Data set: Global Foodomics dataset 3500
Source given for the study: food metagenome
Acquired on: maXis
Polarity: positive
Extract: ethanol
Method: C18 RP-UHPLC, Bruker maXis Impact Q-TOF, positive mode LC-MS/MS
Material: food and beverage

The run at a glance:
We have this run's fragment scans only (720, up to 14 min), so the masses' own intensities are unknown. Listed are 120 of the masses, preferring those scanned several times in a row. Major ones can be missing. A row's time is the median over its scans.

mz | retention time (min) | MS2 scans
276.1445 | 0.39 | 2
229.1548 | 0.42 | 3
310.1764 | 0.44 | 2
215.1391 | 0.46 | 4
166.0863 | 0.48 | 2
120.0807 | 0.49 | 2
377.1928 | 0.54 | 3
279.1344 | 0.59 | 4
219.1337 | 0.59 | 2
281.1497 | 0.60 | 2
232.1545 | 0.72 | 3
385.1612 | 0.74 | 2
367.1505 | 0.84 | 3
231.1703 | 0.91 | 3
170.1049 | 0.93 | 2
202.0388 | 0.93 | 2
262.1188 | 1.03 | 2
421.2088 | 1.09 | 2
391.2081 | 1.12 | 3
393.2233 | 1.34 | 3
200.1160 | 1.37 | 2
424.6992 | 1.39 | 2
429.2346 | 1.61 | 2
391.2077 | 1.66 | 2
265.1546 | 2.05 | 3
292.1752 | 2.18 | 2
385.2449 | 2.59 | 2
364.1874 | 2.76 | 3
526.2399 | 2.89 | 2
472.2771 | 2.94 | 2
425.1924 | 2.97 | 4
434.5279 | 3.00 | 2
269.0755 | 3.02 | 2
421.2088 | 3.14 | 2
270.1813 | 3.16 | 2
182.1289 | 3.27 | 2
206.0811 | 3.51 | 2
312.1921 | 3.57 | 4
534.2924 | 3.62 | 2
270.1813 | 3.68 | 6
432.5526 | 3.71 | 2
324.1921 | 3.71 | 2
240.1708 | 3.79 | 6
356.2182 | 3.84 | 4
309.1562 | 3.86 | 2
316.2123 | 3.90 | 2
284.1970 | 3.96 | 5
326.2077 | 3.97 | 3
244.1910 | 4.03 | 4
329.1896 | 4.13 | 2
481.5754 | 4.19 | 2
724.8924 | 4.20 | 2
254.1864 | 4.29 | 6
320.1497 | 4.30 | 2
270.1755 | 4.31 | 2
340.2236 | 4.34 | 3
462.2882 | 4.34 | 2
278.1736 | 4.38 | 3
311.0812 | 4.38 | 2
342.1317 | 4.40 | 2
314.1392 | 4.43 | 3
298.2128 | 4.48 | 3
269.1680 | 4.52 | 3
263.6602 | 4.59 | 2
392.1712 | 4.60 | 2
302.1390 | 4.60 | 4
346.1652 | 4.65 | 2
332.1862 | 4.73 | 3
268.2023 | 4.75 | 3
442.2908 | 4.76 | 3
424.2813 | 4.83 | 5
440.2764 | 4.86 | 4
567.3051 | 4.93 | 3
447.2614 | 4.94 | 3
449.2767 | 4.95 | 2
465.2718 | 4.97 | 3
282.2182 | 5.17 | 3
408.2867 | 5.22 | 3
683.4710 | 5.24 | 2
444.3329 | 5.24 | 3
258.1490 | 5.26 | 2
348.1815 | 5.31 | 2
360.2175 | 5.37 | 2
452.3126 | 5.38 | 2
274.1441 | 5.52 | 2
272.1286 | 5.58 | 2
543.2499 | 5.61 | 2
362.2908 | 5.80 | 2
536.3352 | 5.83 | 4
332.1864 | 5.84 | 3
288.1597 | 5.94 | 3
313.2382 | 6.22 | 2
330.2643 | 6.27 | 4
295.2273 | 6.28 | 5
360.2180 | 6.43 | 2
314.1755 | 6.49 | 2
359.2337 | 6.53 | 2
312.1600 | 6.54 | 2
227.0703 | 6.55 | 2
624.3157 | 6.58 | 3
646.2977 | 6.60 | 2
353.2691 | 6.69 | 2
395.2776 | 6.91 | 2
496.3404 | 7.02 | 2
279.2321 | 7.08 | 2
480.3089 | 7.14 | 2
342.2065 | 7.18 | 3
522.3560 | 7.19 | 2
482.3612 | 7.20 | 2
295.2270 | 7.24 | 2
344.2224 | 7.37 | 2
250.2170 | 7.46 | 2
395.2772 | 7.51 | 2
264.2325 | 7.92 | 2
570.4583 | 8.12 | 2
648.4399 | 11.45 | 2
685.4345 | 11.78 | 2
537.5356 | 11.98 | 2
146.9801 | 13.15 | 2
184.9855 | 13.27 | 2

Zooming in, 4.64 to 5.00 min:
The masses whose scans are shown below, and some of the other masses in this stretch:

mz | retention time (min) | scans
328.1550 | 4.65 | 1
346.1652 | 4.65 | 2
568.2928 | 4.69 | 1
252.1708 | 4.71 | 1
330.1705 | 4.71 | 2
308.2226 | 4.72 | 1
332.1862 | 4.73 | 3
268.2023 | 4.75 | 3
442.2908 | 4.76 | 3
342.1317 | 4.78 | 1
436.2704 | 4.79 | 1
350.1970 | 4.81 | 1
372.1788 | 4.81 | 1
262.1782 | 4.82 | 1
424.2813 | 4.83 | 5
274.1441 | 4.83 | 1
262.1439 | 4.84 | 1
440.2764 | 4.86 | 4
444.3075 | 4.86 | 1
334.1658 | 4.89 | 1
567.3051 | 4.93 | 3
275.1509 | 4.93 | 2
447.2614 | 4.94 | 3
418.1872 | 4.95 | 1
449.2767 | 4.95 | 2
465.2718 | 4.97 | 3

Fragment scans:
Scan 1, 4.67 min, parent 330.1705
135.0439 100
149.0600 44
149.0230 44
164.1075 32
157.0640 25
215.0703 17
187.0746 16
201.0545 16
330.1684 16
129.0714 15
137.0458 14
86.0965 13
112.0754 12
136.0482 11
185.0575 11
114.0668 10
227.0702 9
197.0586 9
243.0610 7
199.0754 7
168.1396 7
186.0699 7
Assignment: Ion C19H24NO4+, likely [M+H]+ of C19H23NO4; structure open. Confidence 0.95. Class: Benzodioxoles.
Peak formulas, by exact mass: 330.1684: precursor; 227.0702: C14H11O3+; 215.0703: C13H11O3+; 201.0545: C12H9O3+; 199.0754: C13H11O2+; 187.0746: C12H11O2+; 164.1075: C10H14NO+; 157.0640: C11H9O+; 149.0600: C9H9O2+; 149.0230: C8H5O3+; 135.0439: C8H7O2+; 112.0754: C6H10NO+; 86.0965: C5H12N+

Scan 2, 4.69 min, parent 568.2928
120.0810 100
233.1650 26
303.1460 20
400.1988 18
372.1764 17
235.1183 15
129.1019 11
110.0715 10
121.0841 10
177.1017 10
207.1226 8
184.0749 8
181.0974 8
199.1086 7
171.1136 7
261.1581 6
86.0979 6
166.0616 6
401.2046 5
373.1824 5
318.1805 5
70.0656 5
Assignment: Tentative composition C29H46NO8S+. The call may need more than this one scan. Confidence 0.57.
Peak formulas, by exact mass: 400.1988: C16H34NO8S+; 303.1460: C17H21NO4+•; 235.1183: C10H19O6+; 207.1226: C9H19O5+; 184.0749: C12H10NO+; 120.0810: C8H10N+; 70.0656: C4H8N+

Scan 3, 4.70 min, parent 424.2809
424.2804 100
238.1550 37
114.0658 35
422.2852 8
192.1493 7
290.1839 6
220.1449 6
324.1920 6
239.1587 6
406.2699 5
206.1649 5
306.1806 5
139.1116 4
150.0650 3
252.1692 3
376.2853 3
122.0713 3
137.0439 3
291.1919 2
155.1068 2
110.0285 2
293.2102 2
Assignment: Tentative composition C22H38N3O5+. Confidence 0.54.
Peak formulas, by exact mass: 424.2804: precursor; 406.2699: C22H36N3O4+ loss of H2O; 324.1920: C16H26N3O4+; 306.1806: C16H24N3O3+; 293.2102: C18H29O3+; 291.1919: C13H27N2O5+; 238.1550: C12H20N3O2+; 220.1449: C12H18N3O+; 206.1649: C12H20N3+; 192.1493: C11H18N3+; 155.1068: C9H15O2+; 139.1116: C9H15O+; 137.0439: C4H9O5+; 122.0713: C6H8N3+; 114.0658: C4H8N3O+

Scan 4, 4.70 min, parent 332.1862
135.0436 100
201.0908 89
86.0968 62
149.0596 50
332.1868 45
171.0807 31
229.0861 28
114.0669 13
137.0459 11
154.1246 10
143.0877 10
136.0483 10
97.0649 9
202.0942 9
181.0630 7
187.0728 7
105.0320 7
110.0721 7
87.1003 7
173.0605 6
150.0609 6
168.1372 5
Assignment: Composition C19H26NO4+; not identified further. Confidence 0.99.
Peak formulas, by exact mass: 332.1868: precursor; 229.0861: C14H13O3+; 201.0908: C13H13O2+; 173.0605: C11H9O2+; 171.0807: C12H11O+; 149.0596: C9H9O2+; 135.0436: C8H7O2+; 97.0649: C6H9O+; 86.0968: C5H12N+

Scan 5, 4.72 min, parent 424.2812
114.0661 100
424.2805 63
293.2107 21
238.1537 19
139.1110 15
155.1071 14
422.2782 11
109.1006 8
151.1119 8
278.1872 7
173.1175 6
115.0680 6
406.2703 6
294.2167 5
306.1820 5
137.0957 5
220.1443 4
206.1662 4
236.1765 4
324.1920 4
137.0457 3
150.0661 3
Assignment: Tentative composition C22H38N3O5+. Confidence 0.54.
Peak formulas, by exact mass: 406.2703: C22H36N3O4+ loss of H2O; 306.1820: C16H24N3O3+; 293.2107: C18H29O3+; 236.1765: C13H22N3O+; 220.1443: C12H18N3O+; 173.1175: C9H17O3+; 155.1071: C9H15O2+; 151.1119: C10H15O+; 139.1110: C9H15O+; 137.0957: C9H13O+; 114.0661: C4H8N3O+; 109.1006: C8H13+

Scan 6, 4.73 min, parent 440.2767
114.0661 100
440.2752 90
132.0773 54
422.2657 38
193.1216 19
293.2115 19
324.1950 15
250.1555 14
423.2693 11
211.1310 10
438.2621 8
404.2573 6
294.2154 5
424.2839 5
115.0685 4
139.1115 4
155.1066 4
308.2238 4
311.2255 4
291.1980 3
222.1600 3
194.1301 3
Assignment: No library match. Ranked ion formulas (unconfirmed): C22H38N3O6+, score 0.17. Mass differences fit H2O to 422.2657. By mass alone: 114.0661 C4H8N3O+.

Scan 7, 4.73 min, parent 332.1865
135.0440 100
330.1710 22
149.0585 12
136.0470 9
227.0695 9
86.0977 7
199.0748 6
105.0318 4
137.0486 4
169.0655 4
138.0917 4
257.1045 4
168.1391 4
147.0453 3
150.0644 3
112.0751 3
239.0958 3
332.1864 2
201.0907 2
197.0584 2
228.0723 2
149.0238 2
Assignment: Tentative composition C19H26NO4+. Confidence 0.62.
Peak formulas, by exact mass: 332.1864: precursor; 199.0748: C13H11O2+; 169.0655: C12H9O+; 135.0440: C8H7O2+

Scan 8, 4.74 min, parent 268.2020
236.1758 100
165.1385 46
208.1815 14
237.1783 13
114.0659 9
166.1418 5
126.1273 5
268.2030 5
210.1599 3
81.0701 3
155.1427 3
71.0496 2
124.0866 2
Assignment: Ion C14H26N3O2+, likely [M+H]+ of C14H25N3O2; structure open. Confidence 0.82.
Peak formulas, by exact mass: 268.2030: precursor; 236.1758: C13H22N3O+ loss of CH4O; 208.1815: C12H22N3+ loss of C2H4O2; 165.1385: C10H17N2+; 126.1273: C8H16N+; 114.0659: C4H8N3O+

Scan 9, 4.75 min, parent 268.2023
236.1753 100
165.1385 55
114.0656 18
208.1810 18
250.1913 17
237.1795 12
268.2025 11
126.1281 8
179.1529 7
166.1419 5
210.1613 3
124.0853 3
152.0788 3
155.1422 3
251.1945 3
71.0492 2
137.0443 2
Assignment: Ion C14H26N3O2+, likely [M+H]+ of C14H25N3O2; structure open. Confidence 0.81.
Peak formulas, by exact mass: 268.2025: precursor; 250.1913: C14H24N3O+ loss of H2O; 236.1753: C13H22N3O+ loss of CH4O; 208.1810: C12H22N3+ loss of C2H4O2; 165.1385: C10H17N2+; 126.1281: C8H16N+; 114.0656: C4H8N3O+

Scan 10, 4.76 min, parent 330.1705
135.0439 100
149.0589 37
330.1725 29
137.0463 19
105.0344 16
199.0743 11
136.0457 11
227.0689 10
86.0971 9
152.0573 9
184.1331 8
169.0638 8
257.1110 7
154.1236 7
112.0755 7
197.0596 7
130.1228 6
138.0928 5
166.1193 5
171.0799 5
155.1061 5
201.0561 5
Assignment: Composition C19H24NO4+; not identified further. Confidence 1.00.
Peak formulas, by exact mass: 330.1725: precursor; 199.0743: C13H11O2+; 197.0596: C13H9O2+; 184.1331: C10H18NO2+; 171.0799: C12H11O+; 169.0638: C12H9O+; 155.1061: C9H15O2+; 149.0589: C9H9O2+; 135.0439: C8H7O2+; 130.1228: C7H16NO+; 112.0755: C6H10NO+; 86.0971: C5H12N+

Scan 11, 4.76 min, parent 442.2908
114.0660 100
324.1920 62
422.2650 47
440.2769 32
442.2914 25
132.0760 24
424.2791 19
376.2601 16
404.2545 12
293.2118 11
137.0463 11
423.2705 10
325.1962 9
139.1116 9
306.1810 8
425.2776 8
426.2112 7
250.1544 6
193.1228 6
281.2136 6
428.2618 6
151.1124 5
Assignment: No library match. Ranked ion formulas (unconfirmed): C22H40N3O6+, score 0.62. Top candidate: [M+H]+ of C22H39N3O6. If C22H40N3O6+: peaks explained: 424.2791 C22H38N3O5+, 376.2601 C21H34N3O3+, 324.1920 C16H26N3O4+, 293.2118 C18H29O3+, 250.1544 C13H20N3O2+, 193.1228 C12H17O2+, 151.1124 C10H15O+, 139.1116 C9H15O+, 132.0760 C4H10N3O2+, 114.0660 C4H8N3O+. Mass differences fit H2O to 424.2791.

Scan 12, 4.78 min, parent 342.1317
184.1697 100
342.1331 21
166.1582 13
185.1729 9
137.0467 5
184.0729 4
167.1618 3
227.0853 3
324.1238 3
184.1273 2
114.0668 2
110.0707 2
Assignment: Tentative composition C17H21NNaO5+. This scan alone may not settle the call. Some main peaks are unassigned, so the spectrum may be mixed.

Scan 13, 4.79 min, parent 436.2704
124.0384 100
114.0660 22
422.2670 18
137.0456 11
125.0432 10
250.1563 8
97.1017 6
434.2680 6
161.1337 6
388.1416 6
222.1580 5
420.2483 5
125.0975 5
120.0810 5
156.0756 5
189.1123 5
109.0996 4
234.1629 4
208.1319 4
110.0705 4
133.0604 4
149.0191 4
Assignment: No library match. No formula scored well. By mass alone: 137.0456 C5H5N4O+, 114.0660 C4H8N3O+, 97.1017 C7H13+.

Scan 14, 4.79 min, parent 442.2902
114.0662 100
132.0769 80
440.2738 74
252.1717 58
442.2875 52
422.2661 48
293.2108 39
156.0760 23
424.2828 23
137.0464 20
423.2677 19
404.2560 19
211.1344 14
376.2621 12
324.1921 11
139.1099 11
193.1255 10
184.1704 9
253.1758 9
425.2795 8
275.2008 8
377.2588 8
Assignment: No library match. Ranked ion formulas (unconfirmed): C22H40N3O6+, score 0.15. By mass alone: 114.0662 C4H8N3O+.

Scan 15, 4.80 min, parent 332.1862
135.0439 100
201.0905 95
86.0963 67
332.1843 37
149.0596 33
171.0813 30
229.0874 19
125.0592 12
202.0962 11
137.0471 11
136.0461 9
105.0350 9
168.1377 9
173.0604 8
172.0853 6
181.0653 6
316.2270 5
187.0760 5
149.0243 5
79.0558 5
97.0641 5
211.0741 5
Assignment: Composition C19H26NO4+; not identified further. Confidence 0.99. Class: Benzodioxoles.
Peak formulas, by exact mass: 332.1843: precursor; 201.0905: C13H13O2+; 187.0760: C12H11O2+; 181.0653: C13H9O+; 173.0604: C11H9O2+; 171.0813: C12H11O+; 168.1377: C10H18NO+; 149.0596: C9H9O2+; 135.0439: C8H7O2+; 125.0592: C7H9O2+; 97.0641: C6H9O+; 86.0963: C5H12N+

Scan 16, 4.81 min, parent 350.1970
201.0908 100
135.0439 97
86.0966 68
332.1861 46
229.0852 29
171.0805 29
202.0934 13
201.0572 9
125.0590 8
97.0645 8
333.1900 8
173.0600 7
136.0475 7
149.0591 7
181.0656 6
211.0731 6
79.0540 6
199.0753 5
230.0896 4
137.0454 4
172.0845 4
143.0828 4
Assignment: Ion C19H28NO5+, likely [M+H]+ of C19H27NO5; structure open. Confidence 0.85.
Structure candidates for C19H27NO5 [M+H]+, most likely first: O=C(CCCCC(O)C(O)c1ccc2c(c1)OCO2)N1CCCCC1 (in silico): 19%; none of these: 81%
Peak formulas, by exact mass: 332.1861: C19H26NO4+ loss of H2O; 201.0908: C13H13O2+; 181.0656: C13H9O+; 173.0600: C11H9O2+; 171.0805: C12H11O+; 149.0591: C9H9O2+; 135.0439: C8H7O2+; 125.0590: C7H9O2+; 97.0645: C6H9O+; 86.0966: C5H12N+; 79.0540: C6H7+

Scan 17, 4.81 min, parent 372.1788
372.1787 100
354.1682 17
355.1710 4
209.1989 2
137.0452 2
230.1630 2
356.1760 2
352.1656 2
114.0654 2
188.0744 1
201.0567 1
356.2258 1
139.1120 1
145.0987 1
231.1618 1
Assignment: Appears at about the same time as scan 16, and together they fit one molecule, C19H27NO5, as [M+H]+ there and [M+Na]+ here. So this ion is probably C19H27NNaO5+.
Peak formulas, by exact mass: 372.1787: precursor; 354.1682: C19H25NNaO4+ loss of H2O; 139.1120: C9H15O+; 137.0452: C4H9O5+

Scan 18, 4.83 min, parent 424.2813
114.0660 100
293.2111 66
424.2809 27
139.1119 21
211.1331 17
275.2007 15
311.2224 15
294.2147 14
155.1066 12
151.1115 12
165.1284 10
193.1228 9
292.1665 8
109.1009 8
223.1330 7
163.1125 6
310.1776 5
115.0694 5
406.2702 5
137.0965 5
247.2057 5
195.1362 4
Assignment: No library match. Ranked ion formulas (unconfirmed): C22H38N3O5+, score 0.88. Top candidate: [M+H]+ of C22H37N3O5. If C22H38N3O5+: assigned ions: 406.2702 C22H36N3O4+, 311.2224 C18H31O4+, 293.2111 C18H29O3+, 275.2007 C18H27O2+, 247.2057 C17H27O+, 223.1330 C13H19O3+, 211.1331 C12H19O3+, 193.1228 C12H17O2+, 163.1125 C11H15O+, 155.1066 C9H15O2+, 151.1115 C10H15O+, 139.1119 C9H15O+, 137.0965 C9H13O+, 114.0660 C4H8N3O+, 109.1009 C8H13+.

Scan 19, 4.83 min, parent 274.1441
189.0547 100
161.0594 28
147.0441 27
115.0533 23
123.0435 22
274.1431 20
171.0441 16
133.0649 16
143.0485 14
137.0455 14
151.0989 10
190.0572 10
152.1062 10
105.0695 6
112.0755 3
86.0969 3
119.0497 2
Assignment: Tentatively O=C(C=CC=Cc1ccc(O)c(O)c1)N1CCCCC1 (C16H19NO3, [M+H]+). Confidence 0.65.
Structure candidates for C16H19NO3 [M+H]+, most likely first: O=C(C=CC=Cc1ccc(O)c(O)c1)N1CCCCC1: 65%; O=C(C=CC=Cc1cccc(O)c1O)N1CCCCC1 (in silico): 3%; none of these: 32%
Peak formulas, by exact mass: 274.1431: precursor; 189.0547: C11H9O3+ loss of C5H11N; 171.0441: C11H7O2+; 161.0594: C10H9O2+; 152.1062: C9H14NO+; 151.0989: C9H13NO+•; 147.0441: C9H7O2+; 143.0485: C10H7O+; 133.0649: C9H9O+; 123.0435: C7H7O2+; 115.0533: C9H7+; 105.0695: C8H9+

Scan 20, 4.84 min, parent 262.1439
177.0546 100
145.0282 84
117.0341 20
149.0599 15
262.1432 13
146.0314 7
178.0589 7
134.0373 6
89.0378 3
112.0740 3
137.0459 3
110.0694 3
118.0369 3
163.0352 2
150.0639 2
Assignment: Composition C15H20NO3+; not identified further. Confidence 1.00. Class: Cinnamic acids and derivatives.
Peak formulas, by exact mass: 262.1432: precursor; 177.0546: C10H9O3+ loss of C5H11N; 149.0599: C9H9O2+; 145.0282: C9H5O2+; 117.0341: C8H5O+

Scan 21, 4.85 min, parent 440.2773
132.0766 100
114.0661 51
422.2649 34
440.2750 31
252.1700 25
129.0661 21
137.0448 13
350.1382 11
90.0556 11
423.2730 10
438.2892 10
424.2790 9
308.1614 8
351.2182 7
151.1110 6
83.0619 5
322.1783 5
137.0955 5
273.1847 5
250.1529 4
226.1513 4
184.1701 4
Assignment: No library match. Ranked ion formulas (unconfirmed): C22H38N3O6+, score 0.11. By mass alone: 129.0661 C5H9N2O2+, 114.0661 C4H8N3O+.

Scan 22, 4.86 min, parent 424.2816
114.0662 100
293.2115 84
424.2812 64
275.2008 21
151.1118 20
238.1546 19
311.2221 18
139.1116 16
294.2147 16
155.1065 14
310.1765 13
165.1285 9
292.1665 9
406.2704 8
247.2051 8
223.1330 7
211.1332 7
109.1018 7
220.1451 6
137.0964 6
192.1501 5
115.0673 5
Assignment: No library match. Ranked ion formulas (unconfirmed): C22H38N3O5+, score 0.78. Top candidate: [M+H]+ of C22H37N3O5. If C22H38N3O5+: assigned product ions: 406.2704 C22H36N3O4+, 311.2221 C18H31O4+, 310.1765 C15H24N3O4+, 293.2115 C18H29O3+, 275.2008 C18H27O2+, 247.2051 C17H27O+, 238.1546 C12H20N3O2+, 223.1330 C13H19O3+, 220.1451 C12H18N3O+, 211.1332 C12H19O3+, 192.1501 C11H18N3+, 155.1065 C9H15O2+, 151.1118 C10H15O+, 139.1116 C9H15O+, 137.0964 C9H13O+, 114.0662 C4H8N3O+, 109.1018 C8H13+.

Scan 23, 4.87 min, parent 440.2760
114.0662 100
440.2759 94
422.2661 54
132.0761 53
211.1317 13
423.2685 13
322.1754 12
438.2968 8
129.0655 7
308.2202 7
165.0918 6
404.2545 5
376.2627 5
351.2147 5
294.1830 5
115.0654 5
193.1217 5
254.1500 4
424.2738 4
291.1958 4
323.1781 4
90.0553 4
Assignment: Formula C22H37N3O6 ([M+H]+), rings plus double bonds: 6. No structure assigned.
Peak formulas, by exact mass: 440.2759: precursor; 422.2661: C22H36N3O5+ loss of H2O; 404.2545: C22H34N3O4+ loss of 2 H2O; 322.1754: C16H24N3O4+; 254.1500: C12H20N3O3+; 211.1317: C10H17N3O2+•; 193.1217: C12H17O2+; 165.0918: C10H13O2+; 132.0761: C4H10N3O2+; 129.0655: C5H9N2O2+; 114.0662: C4H8N3O+

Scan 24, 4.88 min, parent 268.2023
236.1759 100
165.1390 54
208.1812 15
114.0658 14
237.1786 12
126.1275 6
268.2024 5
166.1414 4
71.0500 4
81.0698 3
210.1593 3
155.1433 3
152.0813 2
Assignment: Ion C14H26N3O2+, likely [M+H]+ of C14H25N3O2; structure open. Confidence 0.82.
Peak formulas, by exact mass: 268.2024: precursor; 236.1759: C13H22N3O+ loss of CH4O; 208.1812: C12H22N3+ loss of C2H4O2; 165.1390: C10H17N2+; 126.1275: C8H16N+; 114.0658: C4H8N3O+

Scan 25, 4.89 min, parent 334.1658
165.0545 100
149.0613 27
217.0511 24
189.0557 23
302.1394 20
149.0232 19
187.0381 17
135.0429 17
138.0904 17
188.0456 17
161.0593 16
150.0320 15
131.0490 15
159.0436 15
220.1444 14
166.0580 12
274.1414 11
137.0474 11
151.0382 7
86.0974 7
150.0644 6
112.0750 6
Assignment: Tentatively COC(c1ccc2c(c1)OCO2)C(O)C=CC(=O)N1CCCCC1 (C18H23NO5, [M+H]+). Confidence 0.54. Class: Benzodioxoles.
Structure candidates for C18H23NO5 [M+H]+, most likely first: COC(c1ccc2c(c1)OCO2)C(O)C=CC(=O)N1CCCCC1: 54%; none of these: 46%
Peak formulas, by exact mass: 302.1394: C17H20NO4+ loss of CH4O; 187.0381: C11H7O3+; 165.0545: C9H9O3+; 161.0593: C10H9O2+; 159.0436: C10H7O2+; 150.0320: C8H6O3+•; 149.0232: C8H5O3+; 138.0904: C8H12NO+; 137.0474: C7H7NO2+•; 131.0490: C9H7O+; 112.0750: C6H10NO+; 86.0974: C5H12N+

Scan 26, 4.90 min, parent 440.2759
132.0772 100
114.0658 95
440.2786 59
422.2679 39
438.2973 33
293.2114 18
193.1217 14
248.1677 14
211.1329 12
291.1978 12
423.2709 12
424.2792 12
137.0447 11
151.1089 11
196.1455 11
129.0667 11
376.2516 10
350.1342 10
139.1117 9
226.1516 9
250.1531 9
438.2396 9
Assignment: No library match. No formula scored well. By mass alone: 139.1117 C9H15O+, 114.0658 C4H8N3O+.

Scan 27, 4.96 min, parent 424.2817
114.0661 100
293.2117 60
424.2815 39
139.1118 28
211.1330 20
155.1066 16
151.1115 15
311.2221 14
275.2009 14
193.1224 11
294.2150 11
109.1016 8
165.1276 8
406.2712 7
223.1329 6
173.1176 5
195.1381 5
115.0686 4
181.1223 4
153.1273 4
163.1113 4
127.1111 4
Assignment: Tentative composition C22H38N3O5+. This ion alone may not settle the call. Confidence 0.54.
Peak formulas, by exact mass: 424.2815: precursor; 406.2712: C22H36N3O4+ loss of H2O; 311.2221: C18H31O4+; 293.2117: C18H29O3+; 275.2009: C18H27O2+; 223.1329: C13H19O3+; 211.1330: C12H19O3+; 195.1381: C12H19O2+; 193.1224: C12H17O2+; 173.1176: C9H17O3+; 165.1276: C11H17O+; 155.1066: C9H15O2+; 151.1115: C10H15O+; 139.1118: C9H15O+; 114.0661: C4H8N3O+; 109.1016: C8H13+

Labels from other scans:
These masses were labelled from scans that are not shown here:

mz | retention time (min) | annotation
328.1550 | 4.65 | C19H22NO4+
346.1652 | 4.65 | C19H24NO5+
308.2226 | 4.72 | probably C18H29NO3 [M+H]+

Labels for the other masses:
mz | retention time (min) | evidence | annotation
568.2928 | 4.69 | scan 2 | tentatively C29H46NO8S+
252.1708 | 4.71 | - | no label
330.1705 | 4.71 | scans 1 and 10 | probably C19H23NO4 [M+H]+
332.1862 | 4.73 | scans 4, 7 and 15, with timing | probably [M+H-H2O]+ of the molecule that gives 350.1970 (C19H27NO5)
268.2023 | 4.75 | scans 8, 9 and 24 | probably C14H25N3O2 [M+H]+
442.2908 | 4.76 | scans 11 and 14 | no label
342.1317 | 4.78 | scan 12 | tentatively C17H21NNaO5+ (the spectrum may be mixed)
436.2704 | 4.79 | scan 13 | no label
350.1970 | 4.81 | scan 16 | probably C19H27NO5 [M+H]+
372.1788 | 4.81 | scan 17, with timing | probably [M+Na]+ of the molecule that gives 350.1970 (C19H27NO5)
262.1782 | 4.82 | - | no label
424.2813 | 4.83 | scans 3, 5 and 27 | tentatively C22H38N3O5+
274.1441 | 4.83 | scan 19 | tentatively O=C(C=CC=Cc1ccc(O)c(O)c1)N1CCCCC1, C16H19NO3 [M+H]+
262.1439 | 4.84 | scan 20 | C15H20NO3+
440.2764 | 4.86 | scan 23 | probably C22H37N3O6 [M+H]+
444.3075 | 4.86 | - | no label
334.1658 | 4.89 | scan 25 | tentatively COC(c1ccc2c(c1)OCO2)C(O)C=CC(=O)N1CCCCC1, C18H23NO5 [M+H]+
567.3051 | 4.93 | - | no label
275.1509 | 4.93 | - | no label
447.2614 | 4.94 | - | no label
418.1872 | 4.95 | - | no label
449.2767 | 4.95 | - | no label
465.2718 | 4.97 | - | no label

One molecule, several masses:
- At 4.81 min, 3 masses probably come from one molecule, C19H27NO5: 350.1970 [M+H]+, 372.1788 [M+Na]+ and 332.1862 [M+H-H2O]+.